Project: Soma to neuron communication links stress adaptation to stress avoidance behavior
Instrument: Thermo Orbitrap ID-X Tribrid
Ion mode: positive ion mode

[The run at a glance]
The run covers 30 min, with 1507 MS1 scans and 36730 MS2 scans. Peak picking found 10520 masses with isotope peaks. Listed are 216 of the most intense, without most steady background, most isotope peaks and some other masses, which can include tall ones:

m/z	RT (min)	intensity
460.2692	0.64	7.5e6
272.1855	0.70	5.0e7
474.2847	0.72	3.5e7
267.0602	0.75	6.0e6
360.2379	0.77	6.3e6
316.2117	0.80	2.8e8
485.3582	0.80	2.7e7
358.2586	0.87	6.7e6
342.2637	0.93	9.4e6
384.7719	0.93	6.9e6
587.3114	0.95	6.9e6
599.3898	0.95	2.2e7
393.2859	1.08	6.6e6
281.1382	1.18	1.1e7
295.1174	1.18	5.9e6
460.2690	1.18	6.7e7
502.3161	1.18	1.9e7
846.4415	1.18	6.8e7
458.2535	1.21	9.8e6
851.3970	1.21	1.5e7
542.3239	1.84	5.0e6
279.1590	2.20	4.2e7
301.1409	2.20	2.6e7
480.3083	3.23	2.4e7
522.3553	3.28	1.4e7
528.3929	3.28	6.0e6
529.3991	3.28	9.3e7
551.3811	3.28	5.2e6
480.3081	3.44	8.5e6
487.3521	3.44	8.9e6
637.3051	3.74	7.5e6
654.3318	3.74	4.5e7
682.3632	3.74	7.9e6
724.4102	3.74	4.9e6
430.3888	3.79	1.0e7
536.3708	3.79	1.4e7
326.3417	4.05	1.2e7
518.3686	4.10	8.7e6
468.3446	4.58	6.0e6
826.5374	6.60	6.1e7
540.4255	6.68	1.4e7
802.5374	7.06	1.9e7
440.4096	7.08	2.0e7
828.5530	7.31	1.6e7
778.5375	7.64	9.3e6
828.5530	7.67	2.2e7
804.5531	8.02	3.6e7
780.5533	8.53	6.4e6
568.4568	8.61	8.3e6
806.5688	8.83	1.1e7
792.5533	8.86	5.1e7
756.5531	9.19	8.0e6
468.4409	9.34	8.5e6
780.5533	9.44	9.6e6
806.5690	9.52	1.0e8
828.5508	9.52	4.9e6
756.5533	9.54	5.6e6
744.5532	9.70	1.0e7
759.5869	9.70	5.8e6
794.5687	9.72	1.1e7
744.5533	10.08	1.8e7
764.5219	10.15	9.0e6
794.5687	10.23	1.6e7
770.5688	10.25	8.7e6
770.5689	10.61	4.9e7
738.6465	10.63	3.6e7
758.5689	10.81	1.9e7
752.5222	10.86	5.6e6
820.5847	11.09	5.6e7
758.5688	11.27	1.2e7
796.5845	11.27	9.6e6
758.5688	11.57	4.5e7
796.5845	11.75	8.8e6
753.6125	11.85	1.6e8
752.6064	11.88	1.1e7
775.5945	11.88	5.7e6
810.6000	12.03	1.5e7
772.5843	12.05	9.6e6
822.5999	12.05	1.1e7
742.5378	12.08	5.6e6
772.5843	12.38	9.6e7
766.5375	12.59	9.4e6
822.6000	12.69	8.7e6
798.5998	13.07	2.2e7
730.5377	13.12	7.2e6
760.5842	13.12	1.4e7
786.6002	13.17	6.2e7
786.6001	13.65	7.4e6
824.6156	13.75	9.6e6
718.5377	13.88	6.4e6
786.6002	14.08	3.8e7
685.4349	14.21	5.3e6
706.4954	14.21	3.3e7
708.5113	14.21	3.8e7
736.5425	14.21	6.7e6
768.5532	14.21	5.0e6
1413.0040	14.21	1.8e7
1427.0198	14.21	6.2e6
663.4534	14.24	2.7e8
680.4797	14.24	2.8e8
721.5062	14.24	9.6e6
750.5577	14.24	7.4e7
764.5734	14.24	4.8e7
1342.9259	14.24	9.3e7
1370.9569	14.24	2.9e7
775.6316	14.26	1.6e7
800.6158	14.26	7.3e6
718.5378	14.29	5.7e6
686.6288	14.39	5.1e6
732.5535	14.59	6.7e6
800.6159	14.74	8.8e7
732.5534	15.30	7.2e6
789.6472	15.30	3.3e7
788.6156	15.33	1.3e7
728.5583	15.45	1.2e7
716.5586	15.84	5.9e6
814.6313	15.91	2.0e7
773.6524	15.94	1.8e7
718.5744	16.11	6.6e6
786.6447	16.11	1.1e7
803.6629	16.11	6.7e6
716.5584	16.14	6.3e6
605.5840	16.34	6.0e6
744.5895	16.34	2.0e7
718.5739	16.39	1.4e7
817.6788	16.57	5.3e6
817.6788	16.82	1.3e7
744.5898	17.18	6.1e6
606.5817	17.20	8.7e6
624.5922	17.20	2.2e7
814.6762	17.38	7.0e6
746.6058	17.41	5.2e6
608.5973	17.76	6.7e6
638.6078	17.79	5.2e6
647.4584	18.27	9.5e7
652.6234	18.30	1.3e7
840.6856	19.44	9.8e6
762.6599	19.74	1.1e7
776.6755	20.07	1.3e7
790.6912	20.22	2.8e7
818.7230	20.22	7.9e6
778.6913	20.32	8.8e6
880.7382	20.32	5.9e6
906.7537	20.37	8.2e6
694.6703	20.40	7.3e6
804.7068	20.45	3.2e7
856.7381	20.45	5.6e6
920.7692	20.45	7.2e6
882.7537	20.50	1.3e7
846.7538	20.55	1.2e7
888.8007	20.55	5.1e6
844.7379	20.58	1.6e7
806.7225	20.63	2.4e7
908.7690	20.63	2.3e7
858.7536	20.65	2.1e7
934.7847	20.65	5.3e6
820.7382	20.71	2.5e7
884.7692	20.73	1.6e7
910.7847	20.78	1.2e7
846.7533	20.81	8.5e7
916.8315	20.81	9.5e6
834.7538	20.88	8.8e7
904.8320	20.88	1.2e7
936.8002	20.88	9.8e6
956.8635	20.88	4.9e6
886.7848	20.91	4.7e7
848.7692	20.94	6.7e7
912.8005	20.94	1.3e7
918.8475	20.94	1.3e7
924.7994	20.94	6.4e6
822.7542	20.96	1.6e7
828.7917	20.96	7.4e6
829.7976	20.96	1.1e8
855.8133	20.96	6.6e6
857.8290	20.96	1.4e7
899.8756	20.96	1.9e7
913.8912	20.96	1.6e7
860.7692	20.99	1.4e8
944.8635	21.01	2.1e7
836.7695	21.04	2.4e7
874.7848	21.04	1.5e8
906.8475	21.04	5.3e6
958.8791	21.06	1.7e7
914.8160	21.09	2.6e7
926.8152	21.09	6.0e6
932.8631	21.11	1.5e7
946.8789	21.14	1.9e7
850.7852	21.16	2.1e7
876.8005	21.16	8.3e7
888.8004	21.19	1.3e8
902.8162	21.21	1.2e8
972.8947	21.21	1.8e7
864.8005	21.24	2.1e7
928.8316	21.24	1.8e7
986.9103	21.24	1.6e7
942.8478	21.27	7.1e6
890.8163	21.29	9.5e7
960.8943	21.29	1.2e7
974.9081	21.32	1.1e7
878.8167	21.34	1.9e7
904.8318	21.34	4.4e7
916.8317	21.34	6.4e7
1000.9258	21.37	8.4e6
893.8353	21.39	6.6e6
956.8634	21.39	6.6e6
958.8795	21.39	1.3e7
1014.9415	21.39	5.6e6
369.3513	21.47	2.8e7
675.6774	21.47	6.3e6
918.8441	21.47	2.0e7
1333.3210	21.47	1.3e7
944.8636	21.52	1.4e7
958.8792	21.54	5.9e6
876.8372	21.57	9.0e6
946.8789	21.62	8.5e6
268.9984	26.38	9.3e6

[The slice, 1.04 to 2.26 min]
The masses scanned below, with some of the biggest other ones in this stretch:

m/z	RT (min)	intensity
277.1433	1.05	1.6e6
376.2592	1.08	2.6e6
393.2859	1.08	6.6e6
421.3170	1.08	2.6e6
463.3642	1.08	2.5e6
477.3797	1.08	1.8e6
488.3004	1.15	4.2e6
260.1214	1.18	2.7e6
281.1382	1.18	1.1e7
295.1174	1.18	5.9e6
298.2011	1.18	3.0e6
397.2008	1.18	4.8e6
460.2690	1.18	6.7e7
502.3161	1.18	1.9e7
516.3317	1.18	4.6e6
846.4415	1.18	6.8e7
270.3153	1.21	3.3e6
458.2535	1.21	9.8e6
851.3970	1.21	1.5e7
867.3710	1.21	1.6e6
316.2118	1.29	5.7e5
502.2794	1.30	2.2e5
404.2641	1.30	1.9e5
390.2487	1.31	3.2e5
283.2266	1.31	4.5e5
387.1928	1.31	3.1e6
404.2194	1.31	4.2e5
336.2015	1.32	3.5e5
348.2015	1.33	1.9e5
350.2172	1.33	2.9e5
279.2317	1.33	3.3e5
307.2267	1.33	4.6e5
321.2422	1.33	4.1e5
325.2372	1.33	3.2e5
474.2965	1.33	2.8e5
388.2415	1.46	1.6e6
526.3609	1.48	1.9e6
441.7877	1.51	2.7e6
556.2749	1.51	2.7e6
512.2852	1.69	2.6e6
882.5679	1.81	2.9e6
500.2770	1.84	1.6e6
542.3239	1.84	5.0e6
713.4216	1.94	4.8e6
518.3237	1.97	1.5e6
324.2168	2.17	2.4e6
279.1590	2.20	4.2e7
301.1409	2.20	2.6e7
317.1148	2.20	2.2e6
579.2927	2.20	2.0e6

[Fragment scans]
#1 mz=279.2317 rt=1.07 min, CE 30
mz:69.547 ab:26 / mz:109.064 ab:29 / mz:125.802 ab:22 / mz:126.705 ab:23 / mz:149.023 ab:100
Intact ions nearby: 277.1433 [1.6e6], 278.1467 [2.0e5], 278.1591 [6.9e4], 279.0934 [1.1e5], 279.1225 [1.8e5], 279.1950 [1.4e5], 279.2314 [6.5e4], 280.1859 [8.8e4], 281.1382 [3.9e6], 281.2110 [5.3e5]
Best ion formula, uncertain: C18H31O2+. May be an in-source fragment. Some main peaks are unassigned, so the spectrum may be mixed. The spectrum may be mixed.

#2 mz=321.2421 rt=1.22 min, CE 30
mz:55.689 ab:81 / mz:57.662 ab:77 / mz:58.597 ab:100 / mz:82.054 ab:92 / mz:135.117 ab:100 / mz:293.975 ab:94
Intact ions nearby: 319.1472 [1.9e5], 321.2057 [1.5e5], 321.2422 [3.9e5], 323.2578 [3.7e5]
Best ion formula, uncertain: C20H33O3+. Some main peaks are unassigned, so the spectrum may be mixed.

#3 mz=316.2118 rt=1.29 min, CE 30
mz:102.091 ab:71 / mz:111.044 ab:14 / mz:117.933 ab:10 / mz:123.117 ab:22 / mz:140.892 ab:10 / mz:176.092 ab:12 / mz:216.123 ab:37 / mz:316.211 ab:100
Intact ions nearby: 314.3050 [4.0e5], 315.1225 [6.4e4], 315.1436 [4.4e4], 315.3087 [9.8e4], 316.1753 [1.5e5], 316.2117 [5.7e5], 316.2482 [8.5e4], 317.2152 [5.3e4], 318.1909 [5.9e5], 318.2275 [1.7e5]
[M+H]+ of C16H29NO5; best candidate, uncertain: COC(=O)CCC(=O)OCCN1C(C)(C)CC(O)CC1(C)C. Confidence 0.59.
Peaks:
- m/z 316.211 C16H30NO5+ precursor
- m/z 216.123 C10H18NO4+
- m/z 176.092 C7H14NO4+
- m/z 123.117 C9H15+
- m/z 111.044 C6H7O2+
- m/z 102.091 C5H12NO+
Candidates for C16H29NO5 [M+H]+, with the chance of each:
- COC(=O)CCC(=O)OCCN1C(C)(C)CC(O)CC1(C)C, p=0.59
- C=C(CC(=O)OC)OOCCN1C(C)(C)CC(O)CC1(C)C, p=0.07
- COC(=O)CCC(=O)OCCN1C(C)(C)CCC(O)C1(C)C, p=0.05
- none of these, p=0.29

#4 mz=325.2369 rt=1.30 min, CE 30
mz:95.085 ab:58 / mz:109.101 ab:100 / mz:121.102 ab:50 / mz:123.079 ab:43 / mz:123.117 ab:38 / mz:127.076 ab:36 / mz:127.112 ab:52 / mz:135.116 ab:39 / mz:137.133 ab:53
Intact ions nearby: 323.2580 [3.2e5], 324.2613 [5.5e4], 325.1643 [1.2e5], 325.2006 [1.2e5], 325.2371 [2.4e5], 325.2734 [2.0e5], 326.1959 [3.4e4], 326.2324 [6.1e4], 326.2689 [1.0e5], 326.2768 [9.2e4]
Best ion formula, uncertain: C19H33O4+. Confidence 0.65. The spectrum may be mixed.
Peaks:
- m/z 137.133 C10H17+
- m/z 135.116 C10H15+
- m/z 127.112 C8H15O+
- m/z 127.076 C7H11O2+
- m/z 123.117 C9H15+
- m/z 123.079 C8H11O+
- m/z 121.102 C9H13+
- m/z 109.101 C8H13+
- m/z 95.085 C7H11+

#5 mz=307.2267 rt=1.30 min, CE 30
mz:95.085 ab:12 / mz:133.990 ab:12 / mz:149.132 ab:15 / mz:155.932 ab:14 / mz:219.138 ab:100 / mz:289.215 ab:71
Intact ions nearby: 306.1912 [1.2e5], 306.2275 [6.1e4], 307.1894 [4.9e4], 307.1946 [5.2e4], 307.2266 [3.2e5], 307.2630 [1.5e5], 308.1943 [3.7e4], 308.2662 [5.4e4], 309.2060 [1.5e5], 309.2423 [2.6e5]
C19H31O3+; most likely C19H30O3 as [M+H]+. No structure assigned. Confidence 0.74.
Peaks:
- m/z 289.215 C19H29O2+
- m/z 219.138 C14H19O2+
- m/z 149.132 C11H17+
- m/z 95.085 C7H11+

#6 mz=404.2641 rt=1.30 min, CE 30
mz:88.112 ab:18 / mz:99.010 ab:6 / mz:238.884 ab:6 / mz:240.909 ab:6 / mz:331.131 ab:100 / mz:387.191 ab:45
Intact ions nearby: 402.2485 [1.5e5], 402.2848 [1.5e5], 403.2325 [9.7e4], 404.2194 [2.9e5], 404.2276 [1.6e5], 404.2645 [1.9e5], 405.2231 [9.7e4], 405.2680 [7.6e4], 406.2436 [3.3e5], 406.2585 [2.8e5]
Best ion formula, uncertain: C20H38NO7+. This scan alone may not settle the call. Some main peaks are unassigned, so the spectrum may be mixed. The spectrum may be mixed.

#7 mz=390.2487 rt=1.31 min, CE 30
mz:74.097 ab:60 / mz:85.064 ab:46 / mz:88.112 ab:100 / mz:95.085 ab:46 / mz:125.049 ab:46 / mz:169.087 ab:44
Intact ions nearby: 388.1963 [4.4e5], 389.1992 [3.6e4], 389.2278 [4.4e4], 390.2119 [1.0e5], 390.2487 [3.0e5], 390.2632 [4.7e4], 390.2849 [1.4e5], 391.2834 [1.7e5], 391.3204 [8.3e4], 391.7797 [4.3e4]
Best ion formula, uncertain: C19H36NO7+. This ion alone may not settle the call. Confidence 0.60.
Peaks:
- m/z 169.087 C12H11N+•
- m/z 95.085 C7H11+
- m/z 88.112 C5H14N+
- m/z 85.064 C5H9O+
- m/z 74.097 C4H12N+

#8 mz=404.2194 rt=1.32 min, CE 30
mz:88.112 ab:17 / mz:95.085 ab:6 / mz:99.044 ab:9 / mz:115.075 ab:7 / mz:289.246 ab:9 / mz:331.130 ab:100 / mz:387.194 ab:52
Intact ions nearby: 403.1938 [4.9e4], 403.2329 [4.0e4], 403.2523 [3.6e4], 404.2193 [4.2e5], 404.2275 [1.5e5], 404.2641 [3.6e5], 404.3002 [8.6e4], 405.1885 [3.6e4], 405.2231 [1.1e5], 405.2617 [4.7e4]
Best ion formula, uncertain: C21H30N3O5+. This ion alone may not settle the call. The spectrum may be mixed.

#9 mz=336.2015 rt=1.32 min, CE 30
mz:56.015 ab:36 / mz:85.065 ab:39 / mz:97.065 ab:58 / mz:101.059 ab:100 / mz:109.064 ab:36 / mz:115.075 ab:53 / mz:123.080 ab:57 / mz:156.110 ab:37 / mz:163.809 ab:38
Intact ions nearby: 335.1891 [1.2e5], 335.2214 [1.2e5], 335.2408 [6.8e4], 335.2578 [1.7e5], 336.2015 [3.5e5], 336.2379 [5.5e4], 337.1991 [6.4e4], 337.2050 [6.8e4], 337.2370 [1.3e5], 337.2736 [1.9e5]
Best ion formula, uncertain: C15H30NO7+. This scan alone may not settle the call. Confidence 0.81.
Peaks:
- m/z 123.080 C8H11O+
- m/z 115.075 C6H11O2+
- m/z 109.064 C7H9O+
- m/z 101.059 C5H9O2+
- m/z 97.065 C6H9O+
- m/z 85.065 C5H9O+

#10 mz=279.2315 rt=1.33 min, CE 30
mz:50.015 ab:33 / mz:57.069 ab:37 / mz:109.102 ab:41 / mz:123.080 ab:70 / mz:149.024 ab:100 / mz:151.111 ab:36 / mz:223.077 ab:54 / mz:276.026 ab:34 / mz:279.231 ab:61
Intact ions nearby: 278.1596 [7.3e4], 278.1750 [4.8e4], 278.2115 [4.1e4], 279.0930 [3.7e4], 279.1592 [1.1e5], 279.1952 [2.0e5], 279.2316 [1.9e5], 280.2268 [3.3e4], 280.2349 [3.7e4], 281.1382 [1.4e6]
Ion formula C18H31O2+; adduct and structure open. This ion alone may not settle the call. Confidence 0.96. The spectrum may be mixed.
Peaks:
- m/z 279.231 C18H31O2+ precursor
- m/z 151.111 C10H15O+
- m/z 123.080 C8H11O+
- m/z 109.102 C8H13+
- m/z 57.069 C4H9+
- m/z 50.015 C4H2+•

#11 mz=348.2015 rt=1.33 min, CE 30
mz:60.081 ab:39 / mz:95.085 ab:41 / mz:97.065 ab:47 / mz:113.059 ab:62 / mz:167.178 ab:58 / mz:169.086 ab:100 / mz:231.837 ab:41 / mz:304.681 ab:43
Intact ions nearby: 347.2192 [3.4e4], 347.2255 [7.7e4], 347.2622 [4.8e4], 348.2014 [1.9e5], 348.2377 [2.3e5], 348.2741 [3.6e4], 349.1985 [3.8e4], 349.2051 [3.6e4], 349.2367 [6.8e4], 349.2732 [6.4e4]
Best ion formula, uncertain: C16H30NO7+. This scan alone may not settle the call. Confidence 0.71. The spectrum may be mixed.
Peaks:
- m/z 169.086 C9H13O3+
- m/z 113.059 C6H9O2+
- m/z 97.065 C6H9O+
- m/z 95.085 C7H11+
- m/z 60.081 C3H10N+

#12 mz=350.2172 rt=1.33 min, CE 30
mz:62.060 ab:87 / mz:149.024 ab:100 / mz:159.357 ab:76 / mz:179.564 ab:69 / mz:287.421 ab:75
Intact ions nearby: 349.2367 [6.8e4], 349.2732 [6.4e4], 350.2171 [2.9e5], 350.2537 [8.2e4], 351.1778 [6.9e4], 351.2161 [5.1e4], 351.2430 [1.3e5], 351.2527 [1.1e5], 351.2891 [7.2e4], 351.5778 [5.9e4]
Best ion formula, uncertain: C16H32NO7+. This scan alone may not settle the call.

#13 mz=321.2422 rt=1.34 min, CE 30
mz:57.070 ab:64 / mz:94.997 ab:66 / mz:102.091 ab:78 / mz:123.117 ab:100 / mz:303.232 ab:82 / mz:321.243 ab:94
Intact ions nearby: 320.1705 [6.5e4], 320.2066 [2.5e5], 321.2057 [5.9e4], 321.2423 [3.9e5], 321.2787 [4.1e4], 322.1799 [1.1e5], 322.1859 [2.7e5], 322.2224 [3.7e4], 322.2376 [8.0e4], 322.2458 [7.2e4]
Ion formula C20H33O3+; adduct and structure open.

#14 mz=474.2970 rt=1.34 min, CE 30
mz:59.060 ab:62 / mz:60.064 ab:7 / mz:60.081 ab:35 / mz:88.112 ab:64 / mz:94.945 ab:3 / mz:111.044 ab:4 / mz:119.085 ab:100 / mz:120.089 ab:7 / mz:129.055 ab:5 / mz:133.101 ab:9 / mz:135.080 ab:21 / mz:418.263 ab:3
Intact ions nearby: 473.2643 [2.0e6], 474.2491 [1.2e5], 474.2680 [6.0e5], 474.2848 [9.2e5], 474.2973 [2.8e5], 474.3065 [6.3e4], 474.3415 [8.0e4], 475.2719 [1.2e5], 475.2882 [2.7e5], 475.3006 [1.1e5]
Fragments with one fitting formula: 135.080 C9H11O+, 133.101 C10H13+, 119.085 C9H11+, 88.112 C5H14N+, 60.081 C3H10N+, 59.060 C2H7N2+. Formula candidates: C26H40N3O5+, score 0.09. The spectrum may be mixed.

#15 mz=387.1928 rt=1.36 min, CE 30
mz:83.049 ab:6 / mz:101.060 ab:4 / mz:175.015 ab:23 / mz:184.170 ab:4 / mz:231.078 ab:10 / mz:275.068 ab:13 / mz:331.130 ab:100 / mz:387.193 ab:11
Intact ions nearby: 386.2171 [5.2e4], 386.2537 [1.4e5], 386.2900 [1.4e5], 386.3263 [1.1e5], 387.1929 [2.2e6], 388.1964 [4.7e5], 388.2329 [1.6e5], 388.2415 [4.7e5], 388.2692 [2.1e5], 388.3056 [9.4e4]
Mass differences fit C4H8 to 331.130. Formula candidates: C19H32O6P+, score 0.80. The first would be C19H31O6P as [M+H]+. If C19H32O6P+: fragment formulas: 331.130 C15H24O6P+, 275.068 C11H16O6P+, 231.078 C10H16O4P+, 175.015 C6H8O4P+, 83.049 C5H7O+.

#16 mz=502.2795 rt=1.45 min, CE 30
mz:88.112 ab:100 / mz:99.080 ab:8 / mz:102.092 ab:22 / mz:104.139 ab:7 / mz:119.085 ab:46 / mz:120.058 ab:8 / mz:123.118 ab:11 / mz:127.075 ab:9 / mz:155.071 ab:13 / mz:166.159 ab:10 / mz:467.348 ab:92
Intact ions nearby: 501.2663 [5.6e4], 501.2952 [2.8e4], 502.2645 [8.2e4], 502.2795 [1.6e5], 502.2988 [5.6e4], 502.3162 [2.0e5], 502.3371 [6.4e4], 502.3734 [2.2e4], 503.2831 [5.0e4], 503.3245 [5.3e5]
Fragments with one fitting formula: 166.159 C11H20N+, 127.075 C7H11O2+, 119.085 C9H11+, 102.092 C5H12NO+, 99.080 C6H11O+, 88.112 C5H14N+. The spectrum may be mixed.

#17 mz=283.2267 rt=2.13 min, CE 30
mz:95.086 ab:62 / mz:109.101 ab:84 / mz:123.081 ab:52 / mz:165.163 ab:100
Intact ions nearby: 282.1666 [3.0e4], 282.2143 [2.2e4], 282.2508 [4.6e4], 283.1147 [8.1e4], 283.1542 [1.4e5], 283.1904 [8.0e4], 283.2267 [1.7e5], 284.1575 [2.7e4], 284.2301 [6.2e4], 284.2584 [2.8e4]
Ion formula C17H31O3+; adduct and structure open. Confidence 0.97.
Peaks:
- m/z 165.163 C12H21+
- m/z 123.081 C8H11O+
- m/z 109.101 C8H13+
- m/z 95.086 C7H11+

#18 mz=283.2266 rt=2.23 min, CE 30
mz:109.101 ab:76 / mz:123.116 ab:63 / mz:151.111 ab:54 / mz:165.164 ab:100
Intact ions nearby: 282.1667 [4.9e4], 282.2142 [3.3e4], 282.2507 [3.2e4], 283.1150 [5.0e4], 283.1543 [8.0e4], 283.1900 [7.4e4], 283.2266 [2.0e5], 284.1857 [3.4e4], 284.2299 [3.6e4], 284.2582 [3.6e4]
Ion formula C17H31O3+; adduct and structure open. Confidence 0.97.
Peaks:
- m/z 165.164 C12H21+
- m/z 151.111 C10H15O+
- m/z 123.116 C9H15+
- m/z 109.101 C8H13+
Candidates for C17H30O3 [M+H]+, with the chance of each:
- [(4E)-5,9-dimethyldeca-4,8-dienyl] 2-methylpropyl carbonate, CC(C)=CCCC(C)=CCCCOC(=O)OCC(C)C, p=0.18
- CC=CCCC(C)=CCCC(C)OC(=O)OCC(C)C, p=0.05
- none of these, p=0.77

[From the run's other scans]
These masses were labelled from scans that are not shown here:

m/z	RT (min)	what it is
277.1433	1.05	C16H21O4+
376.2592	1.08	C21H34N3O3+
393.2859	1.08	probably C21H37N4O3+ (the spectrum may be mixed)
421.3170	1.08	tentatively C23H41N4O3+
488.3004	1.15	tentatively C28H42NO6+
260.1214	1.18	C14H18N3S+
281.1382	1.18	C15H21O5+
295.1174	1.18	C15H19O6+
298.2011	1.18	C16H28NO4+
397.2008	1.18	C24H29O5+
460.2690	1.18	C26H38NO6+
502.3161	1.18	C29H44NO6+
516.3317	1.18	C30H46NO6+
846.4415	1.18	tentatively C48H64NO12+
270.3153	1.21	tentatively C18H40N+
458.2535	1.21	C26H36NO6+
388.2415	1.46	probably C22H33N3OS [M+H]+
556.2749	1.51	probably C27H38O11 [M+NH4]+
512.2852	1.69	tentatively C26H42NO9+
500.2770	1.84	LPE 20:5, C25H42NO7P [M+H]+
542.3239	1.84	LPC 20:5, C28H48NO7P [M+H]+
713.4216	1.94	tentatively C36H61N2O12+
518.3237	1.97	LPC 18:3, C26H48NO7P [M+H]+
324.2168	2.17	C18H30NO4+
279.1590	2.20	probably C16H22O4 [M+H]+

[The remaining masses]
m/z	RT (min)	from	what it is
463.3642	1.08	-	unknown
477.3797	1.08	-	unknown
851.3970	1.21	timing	probably [M+Na]+ of the molecule that gives 846.4415 (tentatively C48H60O12)
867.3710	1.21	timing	probably [M+K]+ of the molecule that gives 846.4415 (tentatively C48H60O12)
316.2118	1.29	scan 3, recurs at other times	tentatively COC(=O)CCC(=O)OCCN1C(C)(C)CC(O)CC1(C)C, C16H29NO5 [M+H]+, usually a lab contaminant (perhaps background, or a peak's tail)
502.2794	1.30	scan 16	unknown
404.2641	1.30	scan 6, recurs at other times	tentatively C20H38NO7+ (the spectrum may be mixed) (perhaps background, or a peak's tail)
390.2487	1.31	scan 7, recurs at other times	tentatively C19H36NO7+ (perhaps background, or a peak's tail)
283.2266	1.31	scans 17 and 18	C17H31O3+
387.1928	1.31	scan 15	unknown
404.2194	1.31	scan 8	tentatively C21H30N3O5+ (the spectrum may be mixed)
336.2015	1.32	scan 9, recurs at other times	tentatively C15H30NO7+ (perhaps background, or a peak's tail)
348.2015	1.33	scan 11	tentatively C16H30NO7+ (the spectrum may be mixed)
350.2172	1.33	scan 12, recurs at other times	tentatively C16H32NO7+ (perhaps background, or a peak's tail)
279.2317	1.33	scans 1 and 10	tentatively C18H31O2+ (the spectrum may be mixed)
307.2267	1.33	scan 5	probably C19H30O3 [M+H]+
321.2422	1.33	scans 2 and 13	tentatively C20H33O3+ (the spectrum may be mixed)
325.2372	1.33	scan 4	tentatively C19H33O4+ (the spectrum may be mixed)
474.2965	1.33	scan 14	unknown
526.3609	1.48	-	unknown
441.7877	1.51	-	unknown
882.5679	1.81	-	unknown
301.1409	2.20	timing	probably [M+Na]+ of the molecule that gives 279.1590 (C16H22O4)
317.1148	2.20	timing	probably [M+K]+ of the molecule that gives 279.1590 (C16H22O4)
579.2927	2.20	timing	probably [2M+Na]+ of the molecule that gives 279.1590 (C16H22O4)

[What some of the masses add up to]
- At 1.18 min, 3 masses probably come from one molecule, C48H60O12: 846.4415 [M+NH4]+, 851.3970 [M+Na]+ and 867.3710 [M+K]+.
- At 2.20 min, 4 masses probably come from one molecule, C16H22O4: 279.1590 [M+H]+, 301.1409 [M+Na]+, 317.1148 [M+K]+ and 579.2927 [2M+Na]+.